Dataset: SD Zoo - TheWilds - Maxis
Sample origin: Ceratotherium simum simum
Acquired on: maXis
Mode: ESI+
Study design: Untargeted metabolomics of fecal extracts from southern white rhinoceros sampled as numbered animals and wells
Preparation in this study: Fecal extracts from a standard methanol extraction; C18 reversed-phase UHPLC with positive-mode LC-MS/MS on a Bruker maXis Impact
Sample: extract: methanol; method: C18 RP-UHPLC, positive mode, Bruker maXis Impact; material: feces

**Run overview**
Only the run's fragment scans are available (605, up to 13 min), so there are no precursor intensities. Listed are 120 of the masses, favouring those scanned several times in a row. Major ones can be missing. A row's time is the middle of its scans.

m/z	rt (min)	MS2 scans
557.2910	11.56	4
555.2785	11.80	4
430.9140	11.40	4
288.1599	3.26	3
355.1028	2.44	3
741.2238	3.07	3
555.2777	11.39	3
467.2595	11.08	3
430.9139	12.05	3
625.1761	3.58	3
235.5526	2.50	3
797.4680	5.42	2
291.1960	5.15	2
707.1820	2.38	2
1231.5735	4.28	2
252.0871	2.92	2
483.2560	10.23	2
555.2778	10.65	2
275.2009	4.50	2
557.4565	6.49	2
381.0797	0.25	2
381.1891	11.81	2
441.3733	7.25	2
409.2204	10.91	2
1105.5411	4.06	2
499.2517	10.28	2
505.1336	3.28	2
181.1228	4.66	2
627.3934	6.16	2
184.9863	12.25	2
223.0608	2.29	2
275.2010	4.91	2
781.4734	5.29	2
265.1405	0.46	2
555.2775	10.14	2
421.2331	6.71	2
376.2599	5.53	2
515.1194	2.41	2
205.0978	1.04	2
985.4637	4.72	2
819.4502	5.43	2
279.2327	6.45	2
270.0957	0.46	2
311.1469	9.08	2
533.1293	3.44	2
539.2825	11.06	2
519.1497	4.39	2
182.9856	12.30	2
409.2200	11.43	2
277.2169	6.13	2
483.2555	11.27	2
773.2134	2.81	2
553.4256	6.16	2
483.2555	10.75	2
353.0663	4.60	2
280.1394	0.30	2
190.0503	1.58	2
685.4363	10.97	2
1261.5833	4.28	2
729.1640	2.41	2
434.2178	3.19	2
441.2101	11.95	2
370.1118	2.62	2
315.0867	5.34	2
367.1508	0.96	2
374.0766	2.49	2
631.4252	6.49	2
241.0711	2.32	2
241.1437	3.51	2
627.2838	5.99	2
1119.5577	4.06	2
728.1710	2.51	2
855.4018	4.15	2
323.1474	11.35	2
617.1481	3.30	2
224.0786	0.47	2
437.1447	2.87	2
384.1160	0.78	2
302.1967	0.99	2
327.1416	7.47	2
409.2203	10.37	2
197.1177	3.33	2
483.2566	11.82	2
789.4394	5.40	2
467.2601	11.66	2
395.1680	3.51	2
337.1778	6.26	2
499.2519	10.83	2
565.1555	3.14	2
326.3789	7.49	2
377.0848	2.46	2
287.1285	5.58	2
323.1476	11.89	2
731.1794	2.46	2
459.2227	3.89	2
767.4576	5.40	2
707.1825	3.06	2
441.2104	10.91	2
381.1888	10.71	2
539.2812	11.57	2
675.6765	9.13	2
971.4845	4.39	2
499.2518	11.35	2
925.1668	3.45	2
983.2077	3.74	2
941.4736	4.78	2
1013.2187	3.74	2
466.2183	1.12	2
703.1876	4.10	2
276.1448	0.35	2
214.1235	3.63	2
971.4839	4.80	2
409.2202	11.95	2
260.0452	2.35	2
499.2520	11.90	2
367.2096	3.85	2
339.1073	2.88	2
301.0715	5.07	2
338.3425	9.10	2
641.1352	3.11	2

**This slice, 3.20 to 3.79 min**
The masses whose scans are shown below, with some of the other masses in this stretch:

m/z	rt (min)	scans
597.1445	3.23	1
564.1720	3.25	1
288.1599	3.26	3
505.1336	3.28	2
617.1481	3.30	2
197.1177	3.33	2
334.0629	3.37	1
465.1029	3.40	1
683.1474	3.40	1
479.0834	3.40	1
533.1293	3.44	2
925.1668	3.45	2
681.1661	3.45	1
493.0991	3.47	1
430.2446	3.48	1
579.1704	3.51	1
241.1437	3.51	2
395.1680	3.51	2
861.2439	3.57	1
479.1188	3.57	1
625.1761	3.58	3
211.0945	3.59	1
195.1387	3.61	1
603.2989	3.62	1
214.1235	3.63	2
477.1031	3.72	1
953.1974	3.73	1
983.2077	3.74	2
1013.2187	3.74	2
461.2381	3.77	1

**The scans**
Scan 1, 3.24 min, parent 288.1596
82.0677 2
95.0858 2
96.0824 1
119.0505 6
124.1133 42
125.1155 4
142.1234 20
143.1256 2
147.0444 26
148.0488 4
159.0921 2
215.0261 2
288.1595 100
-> Tentatively Thesinine, O=C(C=Cc1ccc(O)cc1)OCC1CCN2CCCC12 (C17H21NO3, [M+H]+).
Candidates for C17H21NO3 [M+H]+, with the chance of each: 60% Thesinine, O=C(C=Cc1ccc(O)cc1)OCC1CCN2CCCC12; 40% other
Fragment ions: 95.0858 = C7H11+; 119.0505 = C8H7O+; 124.1133 = C8H14N+; 142.1234 = C8H16NO+; 147.0444 = C9H7O2+; 288.1595 = precursor

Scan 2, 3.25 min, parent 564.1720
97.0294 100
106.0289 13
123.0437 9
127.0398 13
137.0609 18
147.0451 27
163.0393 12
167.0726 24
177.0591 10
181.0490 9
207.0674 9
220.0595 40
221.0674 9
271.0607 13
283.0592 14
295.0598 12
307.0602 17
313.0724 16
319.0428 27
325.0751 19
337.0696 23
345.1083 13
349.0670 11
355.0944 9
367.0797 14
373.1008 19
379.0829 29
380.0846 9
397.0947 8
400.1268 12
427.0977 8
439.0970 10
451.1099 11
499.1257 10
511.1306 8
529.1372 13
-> Losses from the precursor: H2O + NH3 to 529.1372. Low-mass fragments fit 127.0398 C6H7O3+, 97.0294 C5H5O2+. No confident formula. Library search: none.

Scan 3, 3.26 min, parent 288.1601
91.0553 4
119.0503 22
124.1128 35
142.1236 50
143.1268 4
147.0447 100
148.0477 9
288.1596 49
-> C17H21NO3, seen as [M+H]+. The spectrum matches Thesinine, O=C(C=Cc1ccc(O)cc1)OCC1CCN2CCCC12 (MSI level 2).
Fragment ions: 91.0553 = C7H7+ benzyl/tropylium; 119.0503 = C8H7O+ (piece *C=Cc1ccc(O)cc1); 124.1128 = C8H14N+ (piece *CC1CCN2CCCC12); 142.1236 = C8H16NO+ (piece *OCC1CCN2CCCC12); 147.0447 = C9H7O2+ coumaroyl acylium; 288.1596 = precursor

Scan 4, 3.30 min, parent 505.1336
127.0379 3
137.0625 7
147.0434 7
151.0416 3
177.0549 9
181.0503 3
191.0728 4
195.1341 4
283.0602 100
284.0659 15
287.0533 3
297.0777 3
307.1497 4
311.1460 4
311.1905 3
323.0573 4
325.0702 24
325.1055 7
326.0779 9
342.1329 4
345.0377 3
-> Likely formula C24H24O12 ([M+H]+, ion C24H25O12+). A better scan would help confirm this.
Candidates for C24H24O12 [M+H]+, with the chance of each: 11% O=C(O)CCc1cc(Oc2ccc3ccc(=O)oc3c2)c(OC2OC(CO)C(O)C(O)C2O)cc1O; 89% other
Fragment ions: 177.0549 = C10H9O3+; 283.0602 = C16H11O5+

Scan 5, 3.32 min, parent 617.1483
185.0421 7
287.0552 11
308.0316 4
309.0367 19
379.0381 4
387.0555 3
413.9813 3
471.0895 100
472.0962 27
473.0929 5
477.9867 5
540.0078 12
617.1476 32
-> Likely formula C27H30O15 ([M+Na]+, ion C27H30NaO15+).

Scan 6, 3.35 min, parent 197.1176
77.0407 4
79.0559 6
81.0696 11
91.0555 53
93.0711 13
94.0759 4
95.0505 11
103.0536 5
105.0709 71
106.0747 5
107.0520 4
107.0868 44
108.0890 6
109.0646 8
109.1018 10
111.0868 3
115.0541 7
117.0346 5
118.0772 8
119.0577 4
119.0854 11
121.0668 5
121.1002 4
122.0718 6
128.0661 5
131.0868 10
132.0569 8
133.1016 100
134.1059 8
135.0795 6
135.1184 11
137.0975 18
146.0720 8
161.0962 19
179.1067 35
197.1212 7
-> [M+H]+, C11H16O3, CC1(C)CC(O)CC2(C)OC(=O)C=C12, Loliolide [level 2].
Fragment ions: 81.0696 = C6H9+; 91.0555 = C7H7+; 93.0711 = C7H9+; 95.0505 = C6H7O+; 105.0709 = C8H9+; 107.0868 = C8H11+; 109.0646 = C7H9O+; 109.1018 = C8H13+; 115.0541 = C9H7+; 119.0854 = C9H11+; 131.0868 = C10H11+; 133.1016 = C10H13+; 135.1184 = C10H15+; 137.0975 = C9H13O+; 161.0962 = C11H13O+; 179.1067 = C11H15O2+

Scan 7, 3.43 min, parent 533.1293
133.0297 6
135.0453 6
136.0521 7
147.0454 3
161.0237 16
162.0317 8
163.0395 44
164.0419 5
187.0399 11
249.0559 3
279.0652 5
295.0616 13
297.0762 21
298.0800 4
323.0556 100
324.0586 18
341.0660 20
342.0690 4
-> Likely formula C25H24O13 ([M+H]+, ion C25H25O13+).
Candidates for C25H24O13 [M+H]+, with the chance of each: 19% O=C(C=Cc1ccc2c(c1)OC(C(=O)O)C(c1ccc(O)c(O)c1)O2)OC1CC(O)(C(=O)O)CC(O)C1O (in silico); 3% O=C(O)CC1OCC(O)C(O)C1OC(=O)C1=Cc2cc(O)c(O)cc2C(c2ccc(O)c(O)c2)C1C(=O)O; 78% other
Fragment ions: 133.0297 = C8H5O2+; 135.0453 = C8H7O2+; 161.0237 = C9H5O3+; 163.0395 = C9H7O3+; 187.0399 = C11H7O3+; 279.0652 = C17H11O4+; 295.0616 = C17H11O5+; 297.0762 = C17H13O5+; 323.0556 = C18H11O6+; 341.0660 = C18H13O7+

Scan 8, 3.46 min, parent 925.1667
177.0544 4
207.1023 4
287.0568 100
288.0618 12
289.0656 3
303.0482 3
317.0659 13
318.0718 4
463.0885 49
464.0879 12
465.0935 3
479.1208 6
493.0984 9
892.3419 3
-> The ion is C42H37O24+.
Fragment ions: 287.0568 = C15H11O6+; 317.0659 = C16H13O7+; 463.0885 = C21H19O12+; 479.1208 = C22H23O12+; 493.0984 = C22H21O13+

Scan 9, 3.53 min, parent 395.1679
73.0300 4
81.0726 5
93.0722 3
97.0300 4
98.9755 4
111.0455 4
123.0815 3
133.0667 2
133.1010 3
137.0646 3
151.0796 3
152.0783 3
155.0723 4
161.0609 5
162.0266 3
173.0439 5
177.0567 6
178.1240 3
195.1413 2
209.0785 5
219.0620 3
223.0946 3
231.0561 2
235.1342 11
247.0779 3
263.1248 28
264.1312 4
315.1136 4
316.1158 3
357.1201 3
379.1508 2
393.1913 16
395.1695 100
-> Ion formula probably C18H28NaO8+. A better scan would help confirm this.

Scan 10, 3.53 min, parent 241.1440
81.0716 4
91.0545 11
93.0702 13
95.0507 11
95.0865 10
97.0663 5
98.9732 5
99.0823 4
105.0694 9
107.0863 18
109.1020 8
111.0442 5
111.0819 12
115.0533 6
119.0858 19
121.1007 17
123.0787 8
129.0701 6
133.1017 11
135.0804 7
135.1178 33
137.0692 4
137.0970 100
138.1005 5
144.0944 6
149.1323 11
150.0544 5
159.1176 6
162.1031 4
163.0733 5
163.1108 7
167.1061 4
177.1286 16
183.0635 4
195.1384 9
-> Likely formula C13H20O4 ([M+H]+, ion C13H21O4+).
Fragment ions: 91.0545 = C7H7+; 93.0702 = C7H9+; 95.0865 = C7H11+; 97.0663 = C6H9O+; 107.0863 = C8H11+; 109.1020 = C8H13+; 111.0442 = C6H7O2+; 111.0819 = C7H11O+; 119.0858 = C9H11+; 129.0701 = C10H9+; 133.1017 = C10H13+; 135.0804 = C9H11O+; 135.1178 = C10H15+; 137.0970 = C9H13O+; 159.1176 = C12H15+; 177.1286 = C12H17O+; 195.1384 = C12H19O2+

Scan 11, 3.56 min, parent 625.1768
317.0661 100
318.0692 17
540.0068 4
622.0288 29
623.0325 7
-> The ion is C28H33O16+.
Fragment ions: 317.0661 = C16H13O7+

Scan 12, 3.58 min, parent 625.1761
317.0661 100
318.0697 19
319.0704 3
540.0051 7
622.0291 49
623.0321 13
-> The ion is C28H33O16+. Class: Flavonoids. A better scan would help confirm this.
Fragment ions: 317.0661 = C16H13O7+

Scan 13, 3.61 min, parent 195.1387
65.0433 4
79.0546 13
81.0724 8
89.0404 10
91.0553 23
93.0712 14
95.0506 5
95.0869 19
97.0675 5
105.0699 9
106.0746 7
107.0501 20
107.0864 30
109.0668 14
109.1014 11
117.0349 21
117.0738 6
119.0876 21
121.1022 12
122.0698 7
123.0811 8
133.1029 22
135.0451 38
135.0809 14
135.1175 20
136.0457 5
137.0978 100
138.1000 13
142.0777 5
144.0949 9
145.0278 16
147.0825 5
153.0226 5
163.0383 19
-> Losses from the precursor: C2H4O2 to 135.1175. Low-mass fragments fit 135.1175 C10H15+, 121.1022 C9H13+, 109.1014 C8H13+, 107.0864 C8H11+, 107.0501 C7H7O+, 105.0699 C8H9+, 95.0869 C7H11+, 93.0712 C7H9+, 91.0553 C7H7+, 79.0546 C6H7+. No confident formula. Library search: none.

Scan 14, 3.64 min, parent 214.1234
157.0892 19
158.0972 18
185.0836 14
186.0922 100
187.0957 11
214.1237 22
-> Likely formula C14H15NO ([M+H]+, ion C14H16NO+).
Fragment ions: 157.0892 = C11H11N+•; 158.0972 = C11H12N+; 185.0836 = C12H11NO+•; 186.0922 = C12H12NO+; 214.1237 = precursor

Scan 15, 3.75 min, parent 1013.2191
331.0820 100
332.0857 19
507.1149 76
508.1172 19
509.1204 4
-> The ion is C46H45O26+.
Fragment ions: 331.0820 = C17H15O7+; 507.1149 = C23H23O13+

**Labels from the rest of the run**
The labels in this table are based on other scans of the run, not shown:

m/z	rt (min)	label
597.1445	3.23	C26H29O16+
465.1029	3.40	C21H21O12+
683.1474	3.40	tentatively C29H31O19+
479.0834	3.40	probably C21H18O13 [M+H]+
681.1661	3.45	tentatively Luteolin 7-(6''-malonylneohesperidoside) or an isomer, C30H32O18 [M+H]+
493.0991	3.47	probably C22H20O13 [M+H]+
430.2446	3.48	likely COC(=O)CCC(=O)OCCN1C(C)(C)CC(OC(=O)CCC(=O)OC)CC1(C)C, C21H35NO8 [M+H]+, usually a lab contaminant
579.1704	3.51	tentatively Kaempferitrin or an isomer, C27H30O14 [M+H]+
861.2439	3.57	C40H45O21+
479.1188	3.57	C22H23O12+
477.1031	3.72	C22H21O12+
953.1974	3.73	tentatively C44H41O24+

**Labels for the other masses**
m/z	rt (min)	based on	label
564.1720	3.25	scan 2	unlabelled
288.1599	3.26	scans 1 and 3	putatively Thesinine, C17H21NO3 [M+H]+
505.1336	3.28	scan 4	probably C24H24O12 [M+H]+
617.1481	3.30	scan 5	probably C27H30O15 [M+Na]+
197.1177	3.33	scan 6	putatively Loliolide, C11H16O3 [M+H]+
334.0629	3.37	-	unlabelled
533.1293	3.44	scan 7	probably C25H24O13 [M+H]+
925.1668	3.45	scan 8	C42H37O24+
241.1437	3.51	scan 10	probably C13H20O4 [M+H]+
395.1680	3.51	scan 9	tentatively C18H28NaO8+
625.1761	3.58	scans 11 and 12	C28H33O16+
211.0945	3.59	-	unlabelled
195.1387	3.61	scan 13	unlabelled
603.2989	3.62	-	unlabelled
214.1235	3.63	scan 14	probably C14H15NO [M+H]+
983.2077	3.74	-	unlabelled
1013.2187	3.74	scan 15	C46H45O26+
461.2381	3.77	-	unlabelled